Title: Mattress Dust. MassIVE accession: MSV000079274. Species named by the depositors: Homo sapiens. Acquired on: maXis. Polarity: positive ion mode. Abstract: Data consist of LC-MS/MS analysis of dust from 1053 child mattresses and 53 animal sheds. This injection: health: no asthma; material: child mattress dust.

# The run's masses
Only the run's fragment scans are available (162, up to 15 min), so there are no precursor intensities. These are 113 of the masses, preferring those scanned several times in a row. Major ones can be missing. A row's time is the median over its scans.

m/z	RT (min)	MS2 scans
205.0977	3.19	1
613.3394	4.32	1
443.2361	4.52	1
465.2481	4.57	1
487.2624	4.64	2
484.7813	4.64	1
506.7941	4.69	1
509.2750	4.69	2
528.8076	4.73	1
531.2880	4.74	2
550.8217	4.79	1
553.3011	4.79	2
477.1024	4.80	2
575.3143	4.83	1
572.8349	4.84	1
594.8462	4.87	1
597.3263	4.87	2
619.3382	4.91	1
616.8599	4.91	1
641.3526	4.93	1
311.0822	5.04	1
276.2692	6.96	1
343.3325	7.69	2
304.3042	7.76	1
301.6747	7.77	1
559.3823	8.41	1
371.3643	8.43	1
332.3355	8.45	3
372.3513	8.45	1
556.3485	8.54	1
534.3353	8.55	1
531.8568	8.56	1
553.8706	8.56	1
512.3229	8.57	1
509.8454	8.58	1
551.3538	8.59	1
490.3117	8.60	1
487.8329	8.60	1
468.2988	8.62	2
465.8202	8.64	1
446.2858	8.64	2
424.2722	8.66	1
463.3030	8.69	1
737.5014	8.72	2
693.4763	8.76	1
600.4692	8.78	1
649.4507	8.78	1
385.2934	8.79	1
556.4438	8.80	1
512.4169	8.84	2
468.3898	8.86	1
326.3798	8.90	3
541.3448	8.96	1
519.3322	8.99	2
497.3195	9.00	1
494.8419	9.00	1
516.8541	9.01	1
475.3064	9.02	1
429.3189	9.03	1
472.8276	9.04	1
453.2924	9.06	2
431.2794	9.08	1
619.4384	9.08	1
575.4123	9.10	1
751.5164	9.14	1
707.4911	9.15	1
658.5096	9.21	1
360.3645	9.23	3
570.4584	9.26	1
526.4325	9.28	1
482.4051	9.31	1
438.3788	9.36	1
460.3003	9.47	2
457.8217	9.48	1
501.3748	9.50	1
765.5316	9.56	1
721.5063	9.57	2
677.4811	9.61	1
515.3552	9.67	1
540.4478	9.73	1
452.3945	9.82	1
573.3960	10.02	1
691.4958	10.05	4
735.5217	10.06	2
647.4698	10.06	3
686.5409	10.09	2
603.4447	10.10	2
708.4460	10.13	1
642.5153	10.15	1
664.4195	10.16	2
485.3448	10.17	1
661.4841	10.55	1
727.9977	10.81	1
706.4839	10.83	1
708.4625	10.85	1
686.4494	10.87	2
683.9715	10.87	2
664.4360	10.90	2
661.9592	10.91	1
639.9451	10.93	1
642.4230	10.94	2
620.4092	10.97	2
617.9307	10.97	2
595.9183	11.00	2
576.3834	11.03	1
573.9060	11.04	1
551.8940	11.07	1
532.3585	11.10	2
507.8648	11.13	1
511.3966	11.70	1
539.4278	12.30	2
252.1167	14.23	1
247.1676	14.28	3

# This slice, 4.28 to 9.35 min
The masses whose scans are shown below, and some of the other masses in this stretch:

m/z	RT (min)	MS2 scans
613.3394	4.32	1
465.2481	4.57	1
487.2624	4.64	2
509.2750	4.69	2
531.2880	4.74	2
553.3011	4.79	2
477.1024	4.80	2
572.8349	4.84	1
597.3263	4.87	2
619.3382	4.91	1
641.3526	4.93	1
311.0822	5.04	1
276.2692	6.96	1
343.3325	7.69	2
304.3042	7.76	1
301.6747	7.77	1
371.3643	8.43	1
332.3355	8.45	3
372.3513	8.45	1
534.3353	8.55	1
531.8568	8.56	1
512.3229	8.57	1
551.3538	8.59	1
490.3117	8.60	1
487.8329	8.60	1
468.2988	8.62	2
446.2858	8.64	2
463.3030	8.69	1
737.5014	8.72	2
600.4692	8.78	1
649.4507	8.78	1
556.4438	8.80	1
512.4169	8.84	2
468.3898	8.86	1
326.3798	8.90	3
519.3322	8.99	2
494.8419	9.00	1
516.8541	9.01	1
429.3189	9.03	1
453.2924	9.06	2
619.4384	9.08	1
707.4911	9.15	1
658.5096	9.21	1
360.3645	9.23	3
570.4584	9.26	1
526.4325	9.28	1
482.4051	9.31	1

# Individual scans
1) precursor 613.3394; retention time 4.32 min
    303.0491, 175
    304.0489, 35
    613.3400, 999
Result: Composition C26H54NaO14+; not identified further. Another ion of the same compound would help confirm this.

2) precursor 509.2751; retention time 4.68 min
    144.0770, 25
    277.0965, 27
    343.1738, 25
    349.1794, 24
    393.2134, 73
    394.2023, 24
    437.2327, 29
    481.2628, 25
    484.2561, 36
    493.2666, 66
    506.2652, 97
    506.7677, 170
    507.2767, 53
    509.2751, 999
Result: Best ion formula, uncertain: C28H37N4O5+. Another ion of the same compound would help confirm this.

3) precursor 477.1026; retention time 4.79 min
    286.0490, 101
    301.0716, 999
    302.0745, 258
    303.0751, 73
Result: Tentatively Chrysoeriol glucuronide, COc1cc(-c2cc(=O)c3c(O)cc(OC4OC(C(=O)O)C(O)C(O)C4O)cc3o2)ccc1O or a related isomer (C22H20O12, [M+H]+). Likely class: Flavonoids.
Ranked candidates for C22H20O12 [M+H]+:
- Chrysoeriol glucuronide, COc1cc(-c2cc(=O)c3c(O)cc(OC4OC(C(=O)O)C(O)C(O)C4O)cc3o2)ccc1O 26%
- Diosmetin 7-glucuronide, COc1ccc(-c2cc(=O)c3c(O)cc(OC4OC(C(=O)O)C(O)C(O)C4O)cc3o2)cc1O 17%
- none of these 57%
Annotated peaks:
- 301.0716 = C16H13O6+

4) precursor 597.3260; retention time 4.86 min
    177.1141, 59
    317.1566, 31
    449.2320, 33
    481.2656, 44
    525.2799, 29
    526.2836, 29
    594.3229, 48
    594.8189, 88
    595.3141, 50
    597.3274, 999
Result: Best ion formula, uncertain: C26H49N2O13+. Another ion of the same compound would help confirm this.
Annotated peaks:
- 481.2656 = C22H41O11+
- 525.2799 = C26H41N2O9+
- 526.2836 = C23H44NO12+ (C3H5NO lost)
- 597.3274 = C26H49N2O13+ (precursor)

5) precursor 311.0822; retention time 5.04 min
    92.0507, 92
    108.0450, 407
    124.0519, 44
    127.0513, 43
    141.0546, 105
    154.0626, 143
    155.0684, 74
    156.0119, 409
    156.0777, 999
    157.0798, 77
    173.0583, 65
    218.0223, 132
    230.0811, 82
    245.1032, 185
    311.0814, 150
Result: [M+H]+ of C12H14N4O4S, probably Sulfadimethoxine, COc1cc(NS(=O)(=O)c2ccc(N)cc2)nc(OC)n1. Likely class: Benzene and substituted derivatives.
Ranked candidates for C12H14N4O4S [M+H]+:
- Sulfadimethoxine, COc1cc(NS(=O)(=O)c2ccc(N)cc2)nc(OC)n1 79%
- sulphamoprine, COc1cc(OC)nc(NS(=O)(=O)c2ccc(N)cc2)n1 9%
- Sulfadoxine, COc1ncnc(NS(=O)(=O)c2ccc(N)cc2)c1OC 5%
- none of these 7%
Annotated peaks:
- 92.0507 = C6H6N+ from *c1ccc(N)cc1
- 108.0450 = C6H6NO+
- 127.0513 = C5H7N2O2+
- 141.0546 = C7H9O3+
- 156.0119 = C6H6NO2S+ from *S(=O)(=O)c1ccc(N)cc1
- 156.0777 = C6H10N3O2+ from *Nc1cc(OC)nc(OC)n1
- 218.0223 = C6H8N3O4S+ from *S(=O)(=O)Nc1cc(OC)nc(OC)n1
- 245.1032 = C12H13N4O2+ (H2O2S lost)
- 311.0814 = C12H15N4O4S+ (precursor)

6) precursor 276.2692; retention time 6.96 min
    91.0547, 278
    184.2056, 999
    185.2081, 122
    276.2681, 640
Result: Tentatively Benzyl-dimethyl-decylammonium, CCCCCCCCCC[N+](C)(C)Cc1ccccc1 or a related isomer (C19H34N, [M]+). Likely class: Benzene and substituted derivatives.
Annotated peaks:
- 91.0547 = C7H7+
- 184.2056 = C12H26N+ (C7H8 lost)
- 276.2681 = C19H34N+ (precursor)

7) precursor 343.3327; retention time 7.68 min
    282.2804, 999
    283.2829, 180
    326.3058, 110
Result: Ion C20H43N2O2+, likely [M+H]+ of C20H42N2O2; structure open.
Annotated peaks:
- 282.2804 = C18H36NO+ (C2H7NO lost)
- 326.3058 = C20H40NO2+ (NH3 lost)

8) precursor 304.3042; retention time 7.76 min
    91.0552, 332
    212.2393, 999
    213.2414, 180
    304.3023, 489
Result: Best ion formula, uncertain: C21H38N+.
Annotated peaks:
- 91.0552 = C7H7+
- 212.2393 = C14H30N+ (C7H8 lost)
- 304.3023 = C21H38N+ (precursor)

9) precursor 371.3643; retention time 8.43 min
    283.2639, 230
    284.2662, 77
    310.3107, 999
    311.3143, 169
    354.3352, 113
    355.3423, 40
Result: Ion C22H47N2O2+, likely [M+H]+ of C22H46N2O2; structure open.
Annotated peaks:
- 283.2639 = C18H35O2+ (C4H12N2 lost)
- 310.3107 = C20H40NO+ (C2H7NO lost)
- 354.3352 = C22H44NO2+ (NH3 lost)

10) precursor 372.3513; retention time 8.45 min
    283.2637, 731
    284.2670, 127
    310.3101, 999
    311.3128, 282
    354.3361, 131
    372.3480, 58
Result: Ion C22H46NO3+, likely [M+H]+ of C22H45NO3; structure open.
Ranked candidates for C22H46NO3 [M]+:
- 2-hexadecanoyloxyethyl-(2-hydroxyethyl)-dimethylazanium, CCCCCCCCCCCCCCCC(=O)OCC[N+](C)(C)CCO 11%
- none of these 89%
Annotated peaks:
- 283.2637 = C18H35O2+ (C4H11NO lost)
- 310.3101 = C20H40NO+ (C2H6O2 lost)
- 354.3361 = C22H44NO2+ (H2O lost)
- 372.3480 = C22H46NO3+ (precursor)

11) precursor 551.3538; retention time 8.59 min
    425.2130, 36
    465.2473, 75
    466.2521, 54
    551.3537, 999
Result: Best ion formula, uncertain: C29H52NaO8+.
Annotated peaks:
- 425.2130 = C20H34NaO8+
- 465.2473 = C23H38NaO8+ (C6H14 lost)
- 551.3537 = C29H52NaO8+ (precursor)

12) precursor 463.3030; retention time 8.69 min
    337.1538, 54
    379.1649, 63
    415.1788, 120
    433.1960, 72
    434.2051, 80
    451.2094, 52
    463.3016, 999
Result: Composition C25H44NaO6+; not identified further. Another ion of the same compound would help confirm this.

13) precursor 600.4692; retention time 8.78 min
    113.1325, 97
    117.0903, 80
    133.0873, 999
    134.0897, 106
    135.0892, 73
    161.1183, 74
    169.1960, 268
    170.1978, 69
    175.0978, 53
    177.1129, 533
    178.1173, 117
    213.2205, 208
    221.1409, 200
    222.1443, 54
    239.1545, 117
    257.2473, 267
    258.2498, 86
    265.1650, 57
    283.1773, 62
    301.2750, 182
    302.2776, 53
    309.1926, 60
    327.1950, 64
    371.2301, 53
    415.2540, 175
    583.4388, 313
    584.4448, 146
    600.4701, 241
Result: Tentatively Polidocanol, CCCCCCCCCCCCOCCOCCOCCOCCOCCOCCOCCOCCOCCO or a related isomer (C30H62O10, [M+NH4]+). Likely class: Organooxygen compounds.
Annotated peaks:
- 113.1325 = C8H17+
- 117.0903 = C6H13O2+
- 161.1183 = C8H17O3+
- 169.1960 = C12H25+
- 175.0978 = C8H15O4+
- 213.2205 = C14H29O+
- 257.2473 = C16H33O2+
- 265.1650 = C12H25O6+
- 301.2750 = C18H37O3+
- 309.1926 = C14H29O7+
- 371.2301 = C16H35O9+
- 415.2540 = C18H39O10+
- 583.4388 = C30H63O10+ (NH3 lost)
- 600.4701 = C30H66NO10+ (precursor)

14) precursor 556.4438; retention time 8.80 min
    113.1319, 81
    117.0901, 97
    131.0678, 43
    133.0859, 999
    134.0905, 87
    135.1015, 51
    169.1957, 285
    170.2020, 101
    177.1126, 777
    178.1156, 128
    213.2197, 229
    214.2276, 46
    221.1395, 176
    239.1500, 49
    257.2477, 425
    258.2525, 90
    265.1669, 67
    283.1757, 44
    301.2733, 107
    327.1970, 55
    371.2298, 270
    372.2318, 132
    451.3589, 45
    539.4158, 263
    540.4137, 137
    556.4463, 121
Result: Tentatively Octaethylene glycol monododecyl ether, CCCCCCCCCCCCOCCOCCOCCOCCOCCOCCOCCOCCO or a related isomer (C28H58O9, [M+NH4]+). Likely class: Organooxygen compounds.
Annotated peaks:
- 113.1319 = C8H17+
- 117.0901 = C6H13O2+
- 135.1015 = C6H15O3+
- 169.1957 = C12H25+
- 213.2197 = C14H29O+
- 221.1395 = C10H21O5+
- 239.1500 = C10H23O6+
- 257.2477 = C16H33O2+
- 283.1757 = C12H27O7+
- 301.2733 = C18H37O3+
- 371.2298 = C16H35O9+
- 451.3589 = C24H51O7+
- 539.4158 = C28H59O9+ (NH3 lost)
- 540.4137 = C27H58NO9+ (CH4 lost)
- 556.4463 = C28H62NO9+ (precursor)

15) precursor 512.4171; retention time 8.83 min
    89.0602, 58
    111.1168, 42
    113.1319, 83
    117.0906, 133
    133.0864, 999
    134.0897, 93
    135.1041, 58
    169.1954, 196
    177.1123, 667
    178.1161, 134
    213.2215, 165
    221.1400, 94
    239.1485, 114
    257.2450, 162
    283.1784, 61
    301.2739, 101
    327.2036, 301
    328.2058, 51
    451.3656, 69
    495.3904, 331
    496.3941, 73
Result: Tentatively Dodecylheptaglycol, CCCCCCCCCCCCOCCOCCOCCOCCOCCOCCOCCO or a related isomer (C26H54O8, [M+NH4]+). Likely class: Organooxygen compounds.
Annotated peaks:
- 89.0602 = C4H9O2+
- 111.1168 = C8H15+
- 113.1319 = C8H17+
- 117.0906 = C6H13O2+
- 169.1954 = C12H25+
- 213.2215 = C14H29O+
- 221.1400 = C10H21O5+
- 239.1485 = C10H23O6+
- 257.2450 = C16H33O2+
- 327.2036 = C14H31O8+
- 451.3656 = C24H51O7+ (C2H7NO lost)
- 495.3904 = C26H55O8+ (NH3 lost)

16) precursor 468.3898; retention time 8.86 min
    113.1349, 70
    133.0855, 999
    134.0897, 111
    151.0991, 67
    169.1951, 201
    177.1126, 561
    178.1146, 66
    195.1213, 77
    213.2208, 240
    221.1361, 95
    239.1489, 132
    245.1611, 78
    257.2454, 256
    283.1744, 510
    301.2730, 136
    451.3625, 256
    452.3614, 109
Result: Tentatively Hexaethylene glycol monododecyl ether, CCCCCCCCCCCCOCCOCCOCCOCCOCCOCCO or a related isomer (C24H50O7, [M+NH4]+). Likely class: Organooxygen compounds.
Annotated peaks:
- 169.1951 = C12H25+
- 195.1213 = C8H19O5+
- 213.2208 = C14H29O+
- 239.1489 = C10H23O6+
- 257.2454 = C16H33O2+
- 283.1744 = C12H27O7+
- 451.3625 = C24H51O7+ (NH3 lost)
- 452.3614 = C23H50NO7+ (CH4 lost)

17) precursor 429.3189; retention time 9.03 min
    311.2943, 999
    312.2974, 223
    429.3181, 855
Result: [M+Na]+ of C22H46O6; probably Laureth-5, CCCCCCCCCCCCOCCOCCOCCOCCOCCO or a near isomer. Another ion of the same compound would help confirm this.
Annotated peaks:
- 311.2943 = C20H39O2+
- 429.3181 = C22H46NaO6+ (precursor)

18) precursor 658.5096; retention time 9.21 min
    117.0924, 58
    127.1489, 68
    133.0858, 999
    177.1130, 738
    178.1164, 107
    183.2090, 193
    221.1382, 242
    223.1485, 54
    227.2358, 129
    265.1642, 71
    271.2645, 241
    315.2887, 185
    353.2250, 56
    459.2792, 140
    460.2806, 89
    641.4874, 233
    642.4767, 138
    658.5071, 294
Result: Tentatively C13-Alcohol-10-ethoxylate, CCCCCCCCCCCCCOCCOCCOCCOCCOCCOCCOCCOCCOCCOCCO or a related isomer (C33H68O11, [M+NH4]+). Likely class: Organooxygen compounds.
Ranked candidates for C33H68O11 [M+NH4]+:
- C13-Alcohol-10-ethoxylate, CCCCCCCCCCCCCOCCOCCOCCOCCOCCOCCOCCOCCOCCOCCO 41%
- CC(C)CCCCCCCCCCOCCOCCOCCOCCOCCOCCOCCOCCOCCOCCO 4%
- none of these 55%
Annotated peaks:
- 117.0924 = C6H13O2+
- 127.1489 = C9H19+
- 183.2090 = C13H27+
- 221.1382 = C10H21O5+
- 223.1485 = C17H19+
- 227.2358 = C15H31O+
- 265.1642 = C12H25O6+
- 271.2645 = C17H35O2+
- 315.2887 = C19H39O3+
- 459.2792 = C20H43O11+
- 641.4874 = C33H69O11+ (NH3 lost)
- 642.4767 = C32H68NO11+ (CH4 lost)
- 658.5071 = C33H72NO11+ (precursor)

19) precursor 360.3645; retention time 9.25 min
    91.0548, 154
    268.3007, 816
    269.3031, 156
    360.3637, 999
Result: [M]+ of C25H46N; probably Cetalkonium, CCCCCCCCCCCCCCCC[N+](C)(C)Cc1ccccc1 or a near isomer.
Annotated peaks:
- 91.0548 = C7H7+
- 268.3007 = C18H38N+ (C7H8 lost)
- 360.3637 = C25H46N+ (precursor)

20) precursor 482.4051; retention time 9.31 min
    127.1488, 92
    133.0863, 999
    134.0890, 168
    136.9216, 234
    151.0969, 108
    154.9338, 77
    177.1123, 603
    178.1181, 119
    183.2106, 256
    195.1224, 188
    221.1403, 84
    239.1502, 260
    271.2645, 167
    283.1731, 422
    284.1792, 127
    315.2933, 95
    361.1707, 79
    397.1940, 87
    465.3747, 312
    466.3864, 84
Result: Ion C25H56NO7+, likely [M+NH4]+ of C25H52O7; structure open.
Ranked candidates for C25H52O7 [M+NH4]+:
- CCCCCCCCCCCCCOCCOCCOCCOCCOCCOCCO 24%
- CCCCCCCCCCCC(C)OCCOCCOCCOCCOCCOCCO (in silico) 8%
- none of these 68%
Annotated peaks:
- 127.1488 = C9H19+
- 151.0969 = C6H15O4+
- 183.2106 = C13H27+
- 195.1224 = C8H19O5+
- 239.1502 = C10H23O6+
- 283.1731 = C12H27O7+
- 465.3747 = C25H53O7+ (NH3 lost)

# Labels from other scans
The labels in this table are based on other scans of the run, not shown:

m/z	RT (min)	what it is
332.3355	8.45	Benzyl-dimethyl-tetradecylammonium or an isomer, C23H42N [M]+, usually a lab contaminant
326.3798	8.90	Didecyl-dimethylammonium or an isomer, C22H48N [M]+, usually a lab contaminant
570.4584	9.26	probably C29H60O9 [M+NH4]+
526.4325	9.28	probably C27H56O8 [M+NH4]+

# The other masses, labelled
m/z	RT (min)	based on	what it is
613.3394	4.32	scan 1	probably C26H54NaO14+
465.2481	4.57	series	probably an ethoxylated polymer, in a series with steps of C2H4O
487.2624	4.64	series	probably an ethoxylated polymer, in a series with steps of C2H4O
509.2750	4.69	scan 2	tentatively C28H37N4O5+
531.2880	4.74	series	probably an ethoxylated polymer, in a series with steps of C2H4O
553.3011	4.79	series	probably an ethoxylated polymer, in a series with steps of C2H4O
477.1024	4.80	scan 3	tentatively Chrysoeriol glucuronide or an isomer, C22H20O12 [M+H]+
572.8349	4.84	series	probably an ethoxylated polymer, in a series with steps of C2H4O
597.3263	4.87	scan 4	tentatively C26H49N2O13+
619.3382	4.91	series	probably an ethoxylated polymer, in a series with steps of C2H4O
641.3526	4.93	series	probably an ethoxylated polymer, in a series with steps of C2H4O
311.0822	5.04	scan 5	likely Sulfadimethoxine, C12H14N4O4S [M+H]+, often an added standard
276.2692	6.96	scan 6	tentatively Benzyl-dimethyl-decylammonium or an isomer, C19H34N [M]+, usually a lab contaminant
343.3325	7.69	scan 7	probably C20H42N2O2 [M+H]+
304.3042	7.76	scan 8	tentatively C21H38N+
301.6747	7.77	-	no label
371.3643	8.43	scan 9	probably C22H46N2O2 [M+H]+
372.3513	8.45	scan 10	probably C22H45NO3 [M+H]+
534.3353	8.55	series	probably an ethoxylated polymer, in a series with steps of C2H4O
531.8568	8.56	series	probably an ethoxylated polymer, in a series with steps of C2H4O
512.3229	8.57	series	probably an ethoxylated polymer, in a series with steps of C2H4O
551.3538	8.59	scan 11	tentatively C29H52NaO8+
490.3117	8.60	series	probably an ethoxylated polymer, in a series with steps of C2H4O
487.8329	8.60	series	probably an ethoxylated polymer, in a series with steps of C2H4O
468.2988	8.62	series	probably an ethoxylated polymer, in a series with steps of C2H4O
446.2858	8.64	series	probably an ethoxylated polymer, in a series with steps of C2H4O
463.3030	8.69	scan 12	probably C25H44NaO6+
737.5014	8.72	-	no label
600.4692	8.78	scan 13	tentatively Polidocanol or an isomer, C30H62O10 [M+NH4]+, usually a lab contaminant
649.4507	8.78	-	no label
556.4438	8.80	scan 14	tentatively Octaethylene glycol monododecyl ether or an isomer, C28H58O9 [M+NH4]+, usually a lab contaminant
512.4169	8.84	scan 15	tentatively Dodecylheptaglycol or an isomer, C26H54O8 [M+NH4]+, usually a lab contaminant
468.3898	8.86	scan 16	tentatively Hexaethylene glycol monododecyl ether or an isomer, C24H50O7 [M+NH4]+, usually a lab contaminant
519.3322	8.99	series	probably an ethoxylated polymer, in a series with steps of C2H4O
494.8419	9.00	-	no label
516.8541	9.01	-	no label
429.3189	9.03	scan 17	likely Laureth-5 or an isomer, C22H46O6 [M+Na]+, usually a lab contaminant
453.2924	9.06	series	probably an ethoxylated polymer, in a series with steps of C2H4O
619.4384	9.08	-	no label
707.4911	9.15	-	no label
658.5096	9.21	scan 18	tentatively C13-Alcohol-10-ethoxylate or an isomer, C33H68O11 [M+NH4]+, usually a lab contaminant
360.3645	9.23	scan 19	likely Cetalkonium or an isomer, C25H46N [M]+, usually a lab contaminant
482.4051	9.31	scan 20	probably C25H52O7 [M+NH4]+